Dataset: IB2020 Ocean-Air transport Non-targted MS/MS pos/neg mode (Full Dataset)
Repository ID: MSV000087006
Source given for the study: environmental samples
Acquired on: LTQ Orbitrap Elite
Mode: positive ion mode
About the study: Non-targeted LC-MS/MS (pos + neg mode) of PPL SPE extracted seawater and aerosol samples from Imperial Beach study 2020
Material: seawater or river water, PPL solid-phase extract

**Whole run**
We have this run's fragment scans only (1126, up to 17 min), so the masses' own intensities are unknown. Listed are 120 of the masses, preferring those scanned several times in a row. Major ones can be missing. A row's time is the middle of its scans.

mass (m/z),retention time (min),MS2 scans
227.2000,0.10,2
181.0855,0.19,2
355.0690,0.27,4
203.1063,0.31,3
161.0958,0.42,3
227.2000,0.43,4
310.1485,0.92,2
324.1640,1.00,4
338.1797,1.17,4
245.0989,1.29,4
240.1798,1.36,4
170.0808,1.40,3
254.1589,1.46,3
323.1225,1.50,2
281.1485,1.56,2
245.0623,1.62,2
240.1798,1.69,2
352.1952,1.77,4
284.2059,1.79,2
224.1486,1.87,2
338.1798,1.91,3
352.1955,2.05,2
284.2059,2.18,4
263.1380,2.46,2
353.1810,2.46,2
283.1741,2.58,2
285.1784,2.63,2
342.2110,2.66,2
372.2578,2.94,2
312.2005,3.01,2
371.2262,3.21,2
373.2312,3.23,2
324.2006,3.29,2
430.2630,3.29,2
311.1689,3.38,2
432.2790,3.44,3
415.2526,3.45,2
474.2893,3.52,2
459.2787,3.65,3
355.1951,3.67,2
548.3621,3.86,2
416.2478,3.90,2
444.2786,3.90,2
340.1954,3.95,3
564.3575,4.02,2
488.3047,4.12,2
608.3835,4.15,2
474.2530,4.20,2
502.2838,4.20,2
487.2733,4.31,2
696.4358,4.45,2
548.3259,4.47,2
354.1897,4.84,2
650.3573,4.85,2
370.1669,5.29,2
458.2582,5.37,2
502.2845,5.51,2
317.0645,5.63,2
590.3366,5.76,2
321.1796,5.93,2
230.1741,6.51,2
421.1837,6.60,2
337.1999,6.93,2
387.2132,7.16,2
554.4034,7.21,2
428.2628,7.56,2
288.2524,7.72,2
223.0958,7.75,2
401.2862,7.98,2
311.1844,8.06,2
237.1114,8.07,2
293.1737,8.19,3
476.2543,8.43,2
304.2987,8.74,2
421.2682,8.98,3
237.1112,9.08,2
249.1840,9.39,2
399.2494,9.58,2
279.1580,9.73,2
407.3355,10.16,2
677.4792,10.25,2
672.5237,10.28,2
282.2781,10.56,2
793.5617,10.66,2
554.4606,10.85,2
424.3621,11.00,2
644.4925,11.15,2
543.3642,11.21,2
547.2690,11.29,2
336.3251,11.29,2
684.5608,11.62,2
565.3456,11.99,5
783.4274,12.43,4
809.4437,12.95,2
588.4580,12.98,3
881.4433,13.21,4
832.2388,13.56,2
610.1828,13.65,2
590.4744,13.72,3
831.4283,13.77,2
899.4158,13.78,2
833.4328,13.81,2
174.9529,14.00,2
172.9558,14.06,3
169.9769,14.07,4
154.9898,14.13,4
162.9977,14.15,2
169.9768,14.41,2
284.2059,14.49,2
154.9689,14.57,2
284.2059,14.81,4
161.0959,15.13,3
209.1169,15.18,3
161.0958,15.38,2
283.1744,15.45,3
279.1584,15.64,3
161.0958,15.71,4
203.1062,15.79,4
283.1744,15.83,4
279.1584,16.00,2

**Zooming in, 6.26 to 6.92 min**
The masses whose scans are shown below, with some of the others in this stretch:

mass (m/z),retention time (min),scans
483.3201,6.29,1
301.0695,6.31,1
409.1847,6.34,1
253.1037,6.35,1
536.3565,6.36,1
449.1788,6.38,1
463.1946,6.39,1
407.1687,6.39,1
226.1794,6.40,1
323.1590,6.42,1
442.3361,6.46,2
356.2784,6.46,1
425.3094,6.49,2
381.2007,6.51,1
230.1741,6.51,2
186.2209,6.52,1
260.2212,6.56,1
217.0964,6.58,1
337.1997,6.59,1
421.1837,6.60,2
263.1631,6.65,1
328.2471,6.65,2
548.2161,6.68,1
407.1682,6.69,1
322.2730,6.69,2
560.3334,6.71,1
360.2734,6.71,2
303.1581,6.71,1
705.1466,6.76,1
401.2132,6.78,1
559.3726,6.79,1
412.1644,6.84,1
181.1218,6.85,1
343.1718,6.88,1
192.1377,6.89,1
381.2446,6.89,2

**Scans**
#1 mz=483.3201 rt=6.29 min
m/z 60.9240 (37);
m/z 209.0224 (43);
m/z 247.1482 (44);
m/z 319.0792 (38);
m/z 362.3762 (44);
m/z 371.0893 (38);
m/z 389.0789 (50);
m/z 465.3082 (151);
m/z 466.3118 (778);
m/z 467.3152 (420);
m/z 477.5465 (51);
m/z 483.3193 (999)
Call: Tentative composition C29H43N2O4+. Some main peaks are unassigned, so the spectrum may be mixed.

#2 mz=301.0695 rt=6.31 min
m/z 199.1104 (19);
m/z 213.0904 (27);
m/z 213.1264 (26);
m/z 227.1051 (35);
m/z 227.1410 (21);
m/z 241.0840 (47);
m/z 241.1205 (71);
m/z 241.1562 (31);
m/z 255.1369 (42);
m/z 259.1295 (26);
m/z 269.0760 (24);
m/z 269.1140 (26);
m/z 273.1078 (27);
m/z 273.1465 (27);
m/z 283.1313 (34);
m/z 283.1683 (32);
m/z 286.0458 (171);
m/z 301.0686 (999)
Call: Ion formula C16H13O6+; adduct and structure open.

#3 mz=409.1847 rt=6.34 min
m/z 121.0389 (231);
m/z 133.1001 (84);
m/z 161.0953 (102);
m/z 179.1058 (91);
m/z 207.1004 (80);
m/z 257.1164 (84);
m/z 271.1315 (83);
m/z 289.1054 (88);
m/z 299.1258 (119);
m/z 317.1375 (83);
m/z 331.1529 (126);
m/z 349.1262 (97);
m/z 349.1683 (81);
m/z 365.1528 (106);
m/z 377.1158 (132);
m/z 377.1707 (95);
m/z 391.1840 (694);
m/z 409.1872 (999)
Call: Tentative composition C21H29O8+.

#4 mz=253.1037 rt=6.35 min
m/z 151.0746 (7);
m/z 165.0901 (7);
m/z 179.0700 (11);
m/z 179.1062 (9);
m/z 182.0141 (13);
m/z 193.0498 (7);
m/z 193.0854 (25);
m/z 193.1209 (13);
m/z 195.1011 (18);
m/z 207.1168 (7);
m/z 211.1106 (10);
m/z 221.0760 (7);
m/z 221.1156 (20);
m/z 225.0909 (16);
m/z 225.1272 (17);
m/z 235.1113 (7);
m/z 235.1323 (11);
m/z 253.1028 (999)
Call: Tentative composition C11H18NaO5+. Another ion of the same compound would help confirm this.

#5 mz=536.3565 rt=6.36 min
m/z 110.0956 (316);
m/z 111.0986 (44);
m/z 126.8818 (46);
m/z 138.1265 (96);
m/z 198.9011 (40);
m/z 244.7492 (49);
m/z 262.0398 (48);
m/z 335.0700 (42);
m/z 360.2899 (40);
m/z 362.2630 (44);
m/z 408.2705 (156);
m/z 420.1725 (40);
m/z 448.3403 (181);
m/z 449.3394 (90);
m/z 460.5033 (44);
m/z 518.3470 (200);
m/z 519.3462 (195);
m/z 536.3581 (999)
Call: By mass alone: 138.1265 C9H16N+, 110.0956 C7H12N+.

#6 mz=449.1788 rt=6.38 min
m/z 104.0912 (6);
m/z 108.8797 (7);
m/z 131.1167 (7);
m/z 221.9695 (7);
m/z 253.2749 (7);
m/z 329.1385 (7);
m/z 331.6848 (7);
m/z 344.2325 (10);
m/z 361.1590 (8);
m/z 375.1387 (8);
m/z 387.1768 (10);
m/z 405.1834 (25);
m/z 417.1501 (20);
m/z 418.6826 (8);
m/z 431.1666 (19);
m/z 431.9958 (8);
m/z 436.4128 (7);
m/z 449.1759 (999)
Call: Tentative composition C23H29O9+. This scan alone may not settle the call.

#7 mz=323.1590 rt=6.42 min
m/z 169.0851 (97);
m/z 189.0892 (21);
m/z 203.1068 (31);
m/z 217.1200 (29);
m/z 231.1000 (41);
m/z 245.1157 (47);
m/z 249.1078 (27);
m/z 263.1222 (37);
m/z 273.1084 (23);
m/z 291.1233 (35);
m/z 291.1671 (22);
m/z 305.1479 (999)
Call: Ion C16H23N2O5+, likely [M+H]+ of C16H22N2O5; structure open. (p = 0.83).
Peaks:
- m/z 305.1479 C16H21N2O4+ loss of H2O
- m/z 245.1157 C15H17O3+ loss of CH6N2O2
- m/z 231.1000 C14H15O3+ loss of C2H8N2O2
- m/z 169.0851 C9H13O3+

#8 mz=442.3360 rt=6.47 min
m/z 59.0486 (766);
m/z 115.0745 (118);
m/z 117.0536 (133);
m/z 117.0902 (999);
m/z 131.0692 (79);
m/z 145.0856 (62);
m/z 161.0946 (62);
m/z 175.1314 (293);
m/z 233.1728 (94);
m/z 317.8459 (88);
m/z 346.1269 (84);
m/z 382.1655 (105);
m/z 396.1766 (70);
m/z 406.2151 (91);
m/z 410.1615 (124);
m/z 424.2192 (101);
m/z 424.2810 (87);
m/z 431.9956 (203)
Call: [M+NH4]+ of C21H44O8, probably PPG (7), CC(O)COC(C)COC(C)COC(C)COC(C)COC(C)COC(C)CO. (p = 0.85). Likely class: Organooxygen compounds.
Peaks:
- m/z 233.1728 C12H25O4+
- m/z 175.1314 C9H19O3+
- m/z 161.0946 C11H13O+
- m/z 145.0856 C7H13O3+
- m/z 131.0692 C6H11O3+
- m/z 117.0902 C6H13O2+
- m/z 117.0536 C5H9O3+
- m/z 115.0745 C6H11O2+
- m/z 59.0486 C3H7O+
Ranked candidates for C21H44O8 [M+NH4]+:
- PPG (7), CC(O)COC(C)COC(C)COC(C)COC(C)COC(C)COC(C)CO: 85%
- none of these: 15%

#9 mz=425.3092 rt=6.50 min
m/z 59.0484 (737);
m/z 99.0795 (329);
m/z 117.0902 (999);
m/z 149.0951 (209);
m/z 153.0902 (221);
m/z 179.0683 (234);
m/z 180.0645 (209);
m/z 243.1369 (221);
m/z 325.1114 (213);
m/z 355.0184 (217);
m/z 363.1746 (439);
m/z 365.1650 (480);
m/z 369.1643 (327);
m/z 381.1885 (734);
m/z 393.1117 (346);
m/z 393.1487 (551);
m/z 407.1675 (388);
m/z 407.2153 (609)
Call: Tentatively PPG (7), CC(O)COC(C)COC(C)COC(C)COC(C)COC(C)COC(C)CO (C21H44O8, [M+H]+).

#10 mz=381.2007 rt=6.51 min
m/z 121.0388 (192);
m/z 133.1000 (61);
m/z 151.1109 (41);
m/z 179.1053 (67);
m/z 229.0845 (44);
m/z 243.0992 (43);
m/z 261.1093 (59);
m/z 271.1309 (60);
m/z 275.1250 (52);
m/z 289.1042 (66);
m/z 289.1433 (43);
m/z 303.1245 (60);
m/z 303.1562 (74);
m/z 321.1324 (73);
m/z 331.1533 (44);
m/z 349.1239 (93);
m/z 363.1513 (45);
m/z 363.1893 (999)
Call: Candidate ion formulas, none certain: C19H29N2O6+ 0.96. If right, neutral C19H28N2O6, [M+H]+. Under C19H29N2O6+: fragments: 363.1893 C19H27N2O5+, 303.1562 C18H23O4+, 289.1042 C16H17O5+, 275.1250 C16H19O4+, 271.1309 C17H19O3+, 179.1053 C11H15O2+, 151.1109 C10H15O+, 133.1000 C10H13+, 121.0388 C6H5N2O+. Neutral losses: H2O to 363.1893.

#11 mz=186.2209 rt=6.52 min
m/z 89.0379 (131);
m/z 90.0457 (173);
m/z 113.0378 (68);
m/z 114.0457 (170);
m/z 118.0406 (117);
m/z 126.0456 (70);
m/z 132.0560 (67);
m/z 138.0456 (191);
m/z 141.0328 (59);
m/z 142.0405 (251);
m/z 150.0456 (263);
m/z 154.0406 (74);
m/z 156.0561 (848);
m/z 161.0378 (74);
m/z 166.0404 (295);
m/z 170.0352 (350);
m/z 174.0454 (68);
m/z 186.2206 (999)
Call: No confident match or formula.

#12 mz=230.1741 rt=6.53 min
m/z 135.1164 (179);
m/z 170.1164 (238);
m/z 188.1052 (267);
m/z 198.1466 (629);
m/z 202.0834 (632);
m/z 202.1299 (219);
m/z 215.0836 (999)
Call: Ion formula C12H24NO3+; adduct and structure open. This scan alone may not settle the call.

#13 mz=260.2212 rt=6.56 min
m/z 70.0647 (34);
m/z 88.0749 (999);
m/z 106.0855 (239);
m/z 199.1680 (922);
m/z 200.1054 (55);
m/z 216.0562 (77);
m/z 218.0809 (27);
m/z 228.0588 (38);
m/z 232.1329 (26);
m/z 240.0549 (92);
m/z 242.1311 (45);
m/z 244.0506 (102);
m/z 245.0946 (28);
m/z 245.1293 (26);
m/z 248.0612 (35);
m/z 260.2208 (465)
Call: Ion C14H30NO3+, likely [M+H]+ of C14H29NO3; structure open. This spectrum alone may not be enough to confirm it. (p = 0.70).
Peaks:
- m/z 260.2208 C14H30NO3+ precursor
- m/z 199.1680 C12H23O2+ loss of C2H7NO
- m/z 106.0855 C4H12NO2+
- m/z 88.0749 C4H10NO+

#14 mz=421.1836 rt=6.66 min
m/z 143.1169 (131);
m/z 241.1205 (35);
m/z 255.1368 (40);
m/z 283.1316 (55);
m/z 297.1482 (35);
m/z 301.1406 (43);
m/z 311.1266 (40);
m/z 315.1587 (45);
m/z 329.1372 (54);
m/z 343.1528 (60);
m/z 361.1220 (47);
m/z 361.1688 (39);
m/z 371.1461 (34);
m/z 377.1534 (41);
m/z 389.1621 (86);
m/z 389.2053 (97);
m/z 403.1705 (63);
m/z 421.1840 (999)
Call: Ion formula C22H29O8+; adduct and structure open. This scan alone may not settle the call.

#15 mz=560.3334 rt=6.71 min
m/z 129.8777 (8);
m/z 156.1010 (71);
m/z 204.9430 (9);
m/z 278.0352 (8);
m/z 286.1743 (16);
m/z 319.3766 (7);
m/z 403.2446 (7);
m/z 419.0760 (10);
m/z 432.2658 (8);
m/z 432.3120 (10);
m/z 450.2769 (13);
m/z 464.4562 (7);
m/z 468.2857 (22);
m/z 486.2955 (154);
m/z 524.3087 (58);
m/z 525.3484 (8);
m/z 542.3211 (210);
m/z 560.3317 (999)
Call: Candidate ion formulas, none certain: C33H47NNaO5+ 0.16. Neutral losses: H2O to 542.3211. By mass alone: 156.1010 C8H14NO2+.

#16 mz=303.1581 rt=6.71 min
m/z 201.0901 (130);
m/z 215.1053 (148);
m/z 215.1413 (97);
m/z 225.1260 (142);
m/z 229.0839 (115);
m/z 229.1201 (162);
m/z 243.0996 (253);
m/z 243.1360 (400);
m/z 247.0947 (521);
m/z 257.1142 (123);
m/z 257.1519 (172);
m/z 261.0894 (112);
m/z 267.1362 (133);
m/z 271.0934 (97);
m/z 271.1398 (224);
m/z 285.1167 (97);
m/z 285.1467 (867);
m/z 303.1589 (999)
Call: Ion formula C18H23O4+; adduct and structure open. (p = 1.00).
Peaks:
- m/z 303.1589 C18H23O4+ precursor
- m/z 285.1467 C18H21O3+ loss of H2O
- m/z 267.1362 C18H19O2+ loss of 2 H2O
- m/z 257.1519 C17H21O2+ loss of CH2O2
- m/z 247.0947 C14H15O4+ loss of C4H8
- m/z 243.1360 C16H19O2+ loss of C2H4O2
- m/z 243.0996 C15H15O3+ loss of C3H8O
- m/z 229.1201 C15H17O2+ loss of C3H6O2
- m/z 229.0839 C14H13O3+ loss of C4H10O
- m/z 225.1260 C16H17O+ loss of C2H6O3
- m/z 215.1413 C15H19O+ loss of C3H4O3
- m/z 215.1053 C14H15O2+ loss of C4H8O2
- m/z 201.0901 C13H13O2+

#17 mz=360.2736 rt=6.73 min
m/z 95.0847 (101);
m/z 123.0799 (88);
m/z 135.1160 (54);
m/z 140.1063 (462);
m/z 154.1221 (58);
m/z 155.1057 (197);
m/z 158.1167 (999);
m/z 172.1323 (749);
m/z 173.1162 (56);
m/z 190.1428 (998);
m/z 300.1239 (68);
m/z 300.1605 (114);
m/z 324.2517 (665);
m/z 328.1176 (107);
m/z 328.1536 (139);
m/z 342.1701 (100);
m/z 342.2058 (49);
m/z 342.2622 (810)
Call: Ion C19H38NO5+, likely [M+H]+ of C19H37NO5; structure open. (p = 0.95).
Peaks:
- m/z 342.2622 C19H36NO4+ loss of H2O
- m/z 324.2517 C19H34NO3+ loss of 2 H2O
- m/z 190.1428 C9H20NO3+
- m/z 173.1162 C9H17O3+
- m/z 172.1323 C9H18NO2+
- m/z 158.1167 C8H16NO2+
- m/z 155.1057 C9H15O2+
- m/z 154.1221 C9H16NO+
- m/z 140.1063 C8H14NO+
- m/z 135.1160 C10H15+
- m/z 123.0799 C8H11O+
- m/z 95.0847 C7H11+

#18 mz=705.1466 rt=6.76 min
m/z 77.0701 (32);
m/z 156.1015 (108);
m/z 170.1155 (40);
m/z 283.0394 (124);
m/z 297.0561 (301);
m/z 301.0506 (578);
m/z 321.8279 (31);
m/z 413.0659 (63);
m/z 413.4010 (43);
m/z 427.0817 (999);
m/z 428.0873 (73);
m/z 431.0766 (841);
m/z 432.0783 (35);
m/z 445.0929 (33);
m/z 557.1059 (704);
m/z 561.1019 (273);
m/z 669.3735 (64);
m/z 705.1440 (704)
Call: Tentative composition C26H34NaO21+. (p = 0.66).
Peaks:
- m/z 705.1440 C26H34NaO21+ precursor
- m/z 561.1019 C20H26NaO17+
- m/z 557.1059 C21H26NaO16+
- m/z 431.0766 C15H20NaO13+
- m/z 427.0817 C16H20NaO12+
- m/z 413.0659 C15H18NaO12+
- m/z 301.0506 C10H14NaO9+
- m/z 297.0561 C11H14NaO8+

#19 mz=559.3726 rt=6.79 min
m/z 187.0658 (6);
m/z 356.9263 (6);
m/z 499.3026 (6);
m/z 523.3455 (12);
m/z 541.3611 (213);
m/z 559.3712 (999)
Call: Tentative composition C32H51N2O6+. (p = 0.52).
Peaks:
- m/z 559.3712 C32H51N2O6+ precursor
- m/z 541.3611 C32H49N2O5+ loss of H2O
Ranked candidates for C32H50N2O6 [M+H]+:
- CC1CCC2(OC1)OC1CC3C4CCC5CC(NC(=O)CC(=O)NCCO)CCC5(C)C4CC(=O)C3(C)C1C2C: 10%
- none of these: 90%

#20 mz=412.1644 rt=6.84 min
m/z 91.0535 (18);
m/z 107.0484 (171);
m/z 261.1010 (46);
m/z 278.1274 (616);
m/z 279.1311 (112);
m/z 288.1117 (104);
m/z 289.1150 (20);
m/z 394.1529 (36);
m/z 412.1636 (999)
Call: Putatively Coelenteramide (C25H21N3O3, [M+H]+): O=C(Cc1ccc(O)cc1)Nc1ncc(-c2ccc(O)cc2)nc1Cc1ccccc1.
Peaks:
- m/z 412.1636 C25H22N3O3+ precursor
- m/z 394.1529 C25H20N3O2+ loss of H2O
- m/z 288.1117 C18H14N3O+
- m/z 278.1274 C17H16N3O+ (*Nc1ncc(-c2ccc(O)cc2)nc1Cc1ccccc1)
- m/z 261.1010 C17H13N2O+ (*c1ncc(-c2ccc(O)cc2)nc1Cc1ccccc1)
- m/z 107.0484 C7H7O+ hydroxybenzyl
- m/z 91.0535 C7H7+ benzyl/tropylium

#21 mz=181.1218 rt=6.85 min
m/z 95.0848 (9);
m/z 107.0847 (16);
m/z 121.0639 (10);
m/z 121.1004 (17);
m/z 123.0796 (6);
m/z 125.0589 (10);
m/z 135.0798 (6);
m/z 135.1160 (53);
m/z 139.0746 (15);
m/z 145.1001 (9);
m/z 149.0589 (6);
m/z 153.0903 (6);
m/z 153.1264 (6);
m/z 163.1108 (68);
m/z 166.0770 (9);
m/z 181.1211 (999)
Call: Level 3: C11H16O2 | [M+H]+ | Dihydroactinidiolide or isomer | CC1(C)CCCC2(C)OC(=O)C=C12.
Peaks:
- m/z 181.1211 C11H17O2+ precursor
- m/z 163.1108 C11H15O+ loss of H2O
- m/z 153.1264 C10H17O+ loss of CO
- m/z 145.1001 C11H13+ loss of 2 H2O
- m/z 139.0746 C8H11O2+ loss of C3H6
- m/z 135.1160 C10H15+ loss of CH2O2
- m/z 125.0589 C7H9O2+ loss of C4H8
- m/z 123.0796 C8H11O+ loss of C3H6O
- m/z 121.1004 C9H13+ loss of C2H4O2
- m/z 107.0847 C8H11+ loss of C3H6O2
- m/z 95.0848 C7H11+ loss of C4H6O2

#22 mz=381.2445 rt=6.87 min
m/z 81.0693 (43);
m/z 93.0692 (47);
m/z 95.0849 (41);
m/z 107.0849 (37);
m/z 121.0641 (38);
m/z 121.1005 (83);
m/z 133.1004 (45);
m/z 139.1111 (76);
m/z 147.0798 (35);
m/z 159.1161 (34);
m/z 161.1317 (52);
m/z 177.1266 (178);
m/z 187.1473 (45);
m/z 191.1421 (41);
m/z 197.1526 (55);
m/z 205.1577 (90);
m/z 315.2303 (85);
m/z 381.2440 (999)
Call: Level 4: C22H37O3S+.
Peaks:
- m/z 381.2440 C22H37O3S+ precursor
- m/z 315.2303 C21H31O2+
- m/z 205.1577 C14H21O+
- m/z 197.1526 C12H21O2+
- m/z 191.1421 C13H19O+
- m/z 187.1473 C14H19+
- m/z 177.1266 C12H17O+
- m/z 161.1317 C12H17+
- m/z 159.1161 C12H15+
- m/z 147.0798 C10H11O+
- m/z 139.1111 C9H15O+
- m/z 133.1004 C10H13+
- m/z 121.1005 C9H13+
- m/z 121.0641 C8H9O+
- m/z 107.0849 C8H11+
- m/z 95.0849 C7H11+
- m/z 93.0692 C7H9+
- m/z 81.0693 C6H9+

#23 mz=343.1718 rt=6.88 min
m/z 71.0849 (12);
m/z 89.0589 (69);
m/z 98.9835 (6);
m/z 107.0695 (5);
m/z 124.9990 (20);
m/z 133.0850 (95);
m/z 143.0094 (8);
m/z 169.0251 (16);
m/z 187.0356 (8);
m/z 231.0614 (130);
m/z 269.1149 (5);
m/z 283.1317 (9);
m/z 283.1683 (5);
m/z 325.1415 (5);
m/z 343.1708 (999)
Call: Tentative composition C15H28NaO7+. Another ion of the same compound would help confirm this. (p = 0.62).
Peaks:
- m/z 343.1708 C15H28NaO7+ precursor
- m/z 133.0850 C6H13O3+
- m/z 89.0589 C4H9O2+
- m/z 71.0849 C5H11+

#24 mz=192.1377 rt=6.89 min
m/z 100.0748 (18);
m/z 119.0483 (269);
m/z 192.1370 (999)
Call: Ion formula C12H18NO+; adduct and structure open. (p = 1.00).
Peaks:
- m/z 192.1370 C12H18NO+ precursor
- m/z 119.0483 C8H7O+ loss of C4H11N
- m/z 100.0748 C5H10NO+ loss of C7H8

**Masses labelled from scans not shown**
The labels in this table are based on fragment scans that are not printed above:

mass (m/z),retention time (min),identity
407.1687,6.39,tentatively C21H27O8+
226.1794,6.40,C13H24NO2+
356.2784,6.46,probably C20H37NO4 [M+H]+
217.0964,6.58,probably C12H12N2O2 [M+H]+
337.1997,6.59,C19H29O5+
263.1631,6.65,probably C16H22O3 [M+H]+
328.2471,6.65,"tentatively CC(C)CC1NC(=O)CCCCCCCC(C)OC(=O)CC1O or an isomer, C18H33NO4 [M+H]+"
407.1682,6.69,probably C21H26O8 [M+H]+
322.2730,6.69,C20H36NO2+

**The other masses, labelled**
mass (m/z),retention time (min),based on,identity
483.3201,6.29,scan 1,tentatively C29H43N2O4+ (the spectrum may be mixed)
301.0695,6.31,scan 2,probably C16H13O6+
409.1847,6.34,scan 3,tentatively C21H29O8+
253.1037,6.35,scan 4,tentatively C11H18NaO5+
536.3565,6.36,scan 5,unlabelled
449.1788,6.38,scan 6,tentatively C23H29O9+
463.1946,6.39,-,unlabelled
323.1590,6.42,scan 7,probably C16H22N2O5 [M+H]+
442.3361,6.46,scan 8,"likely PPG (7), C21H44O8 [M+NH4]+, usually a lab contaminant"
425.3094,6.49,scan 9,"tentatively PPG (7), C21H44O8 [M+H]+, usually a lab contaminant"
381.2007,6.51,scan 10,unlabelled
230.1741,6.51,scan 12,probably C12H24NO3+
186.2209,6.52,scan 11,unlabelled
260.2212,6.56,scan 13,probably C14H29NO3 [M+H]+
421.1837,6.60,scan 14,probably C22H29O8+
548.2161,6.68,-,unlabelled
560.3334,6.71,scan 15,unlabelled
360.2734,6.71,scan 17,probably C19H37NO5 [M+H]+
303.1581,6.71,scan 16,C18H23O4+
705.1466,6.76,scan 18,tentatively C26H34NaO21+
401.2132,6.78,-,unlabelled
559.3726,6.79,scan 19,tentatively C32H51N2O6+
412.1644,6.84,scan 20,"putatively Coelenteramide, C25H21N3O3 [M+H]+"
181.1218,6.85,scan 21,"tentatively Dihydroactinidiolide or an isomer, C11H16O2 [M+H]+"
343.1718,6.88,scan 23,tentatively C15H28NaO7+
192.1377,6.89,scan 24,C12H18NO+
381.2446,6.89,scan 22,C22H37O3S+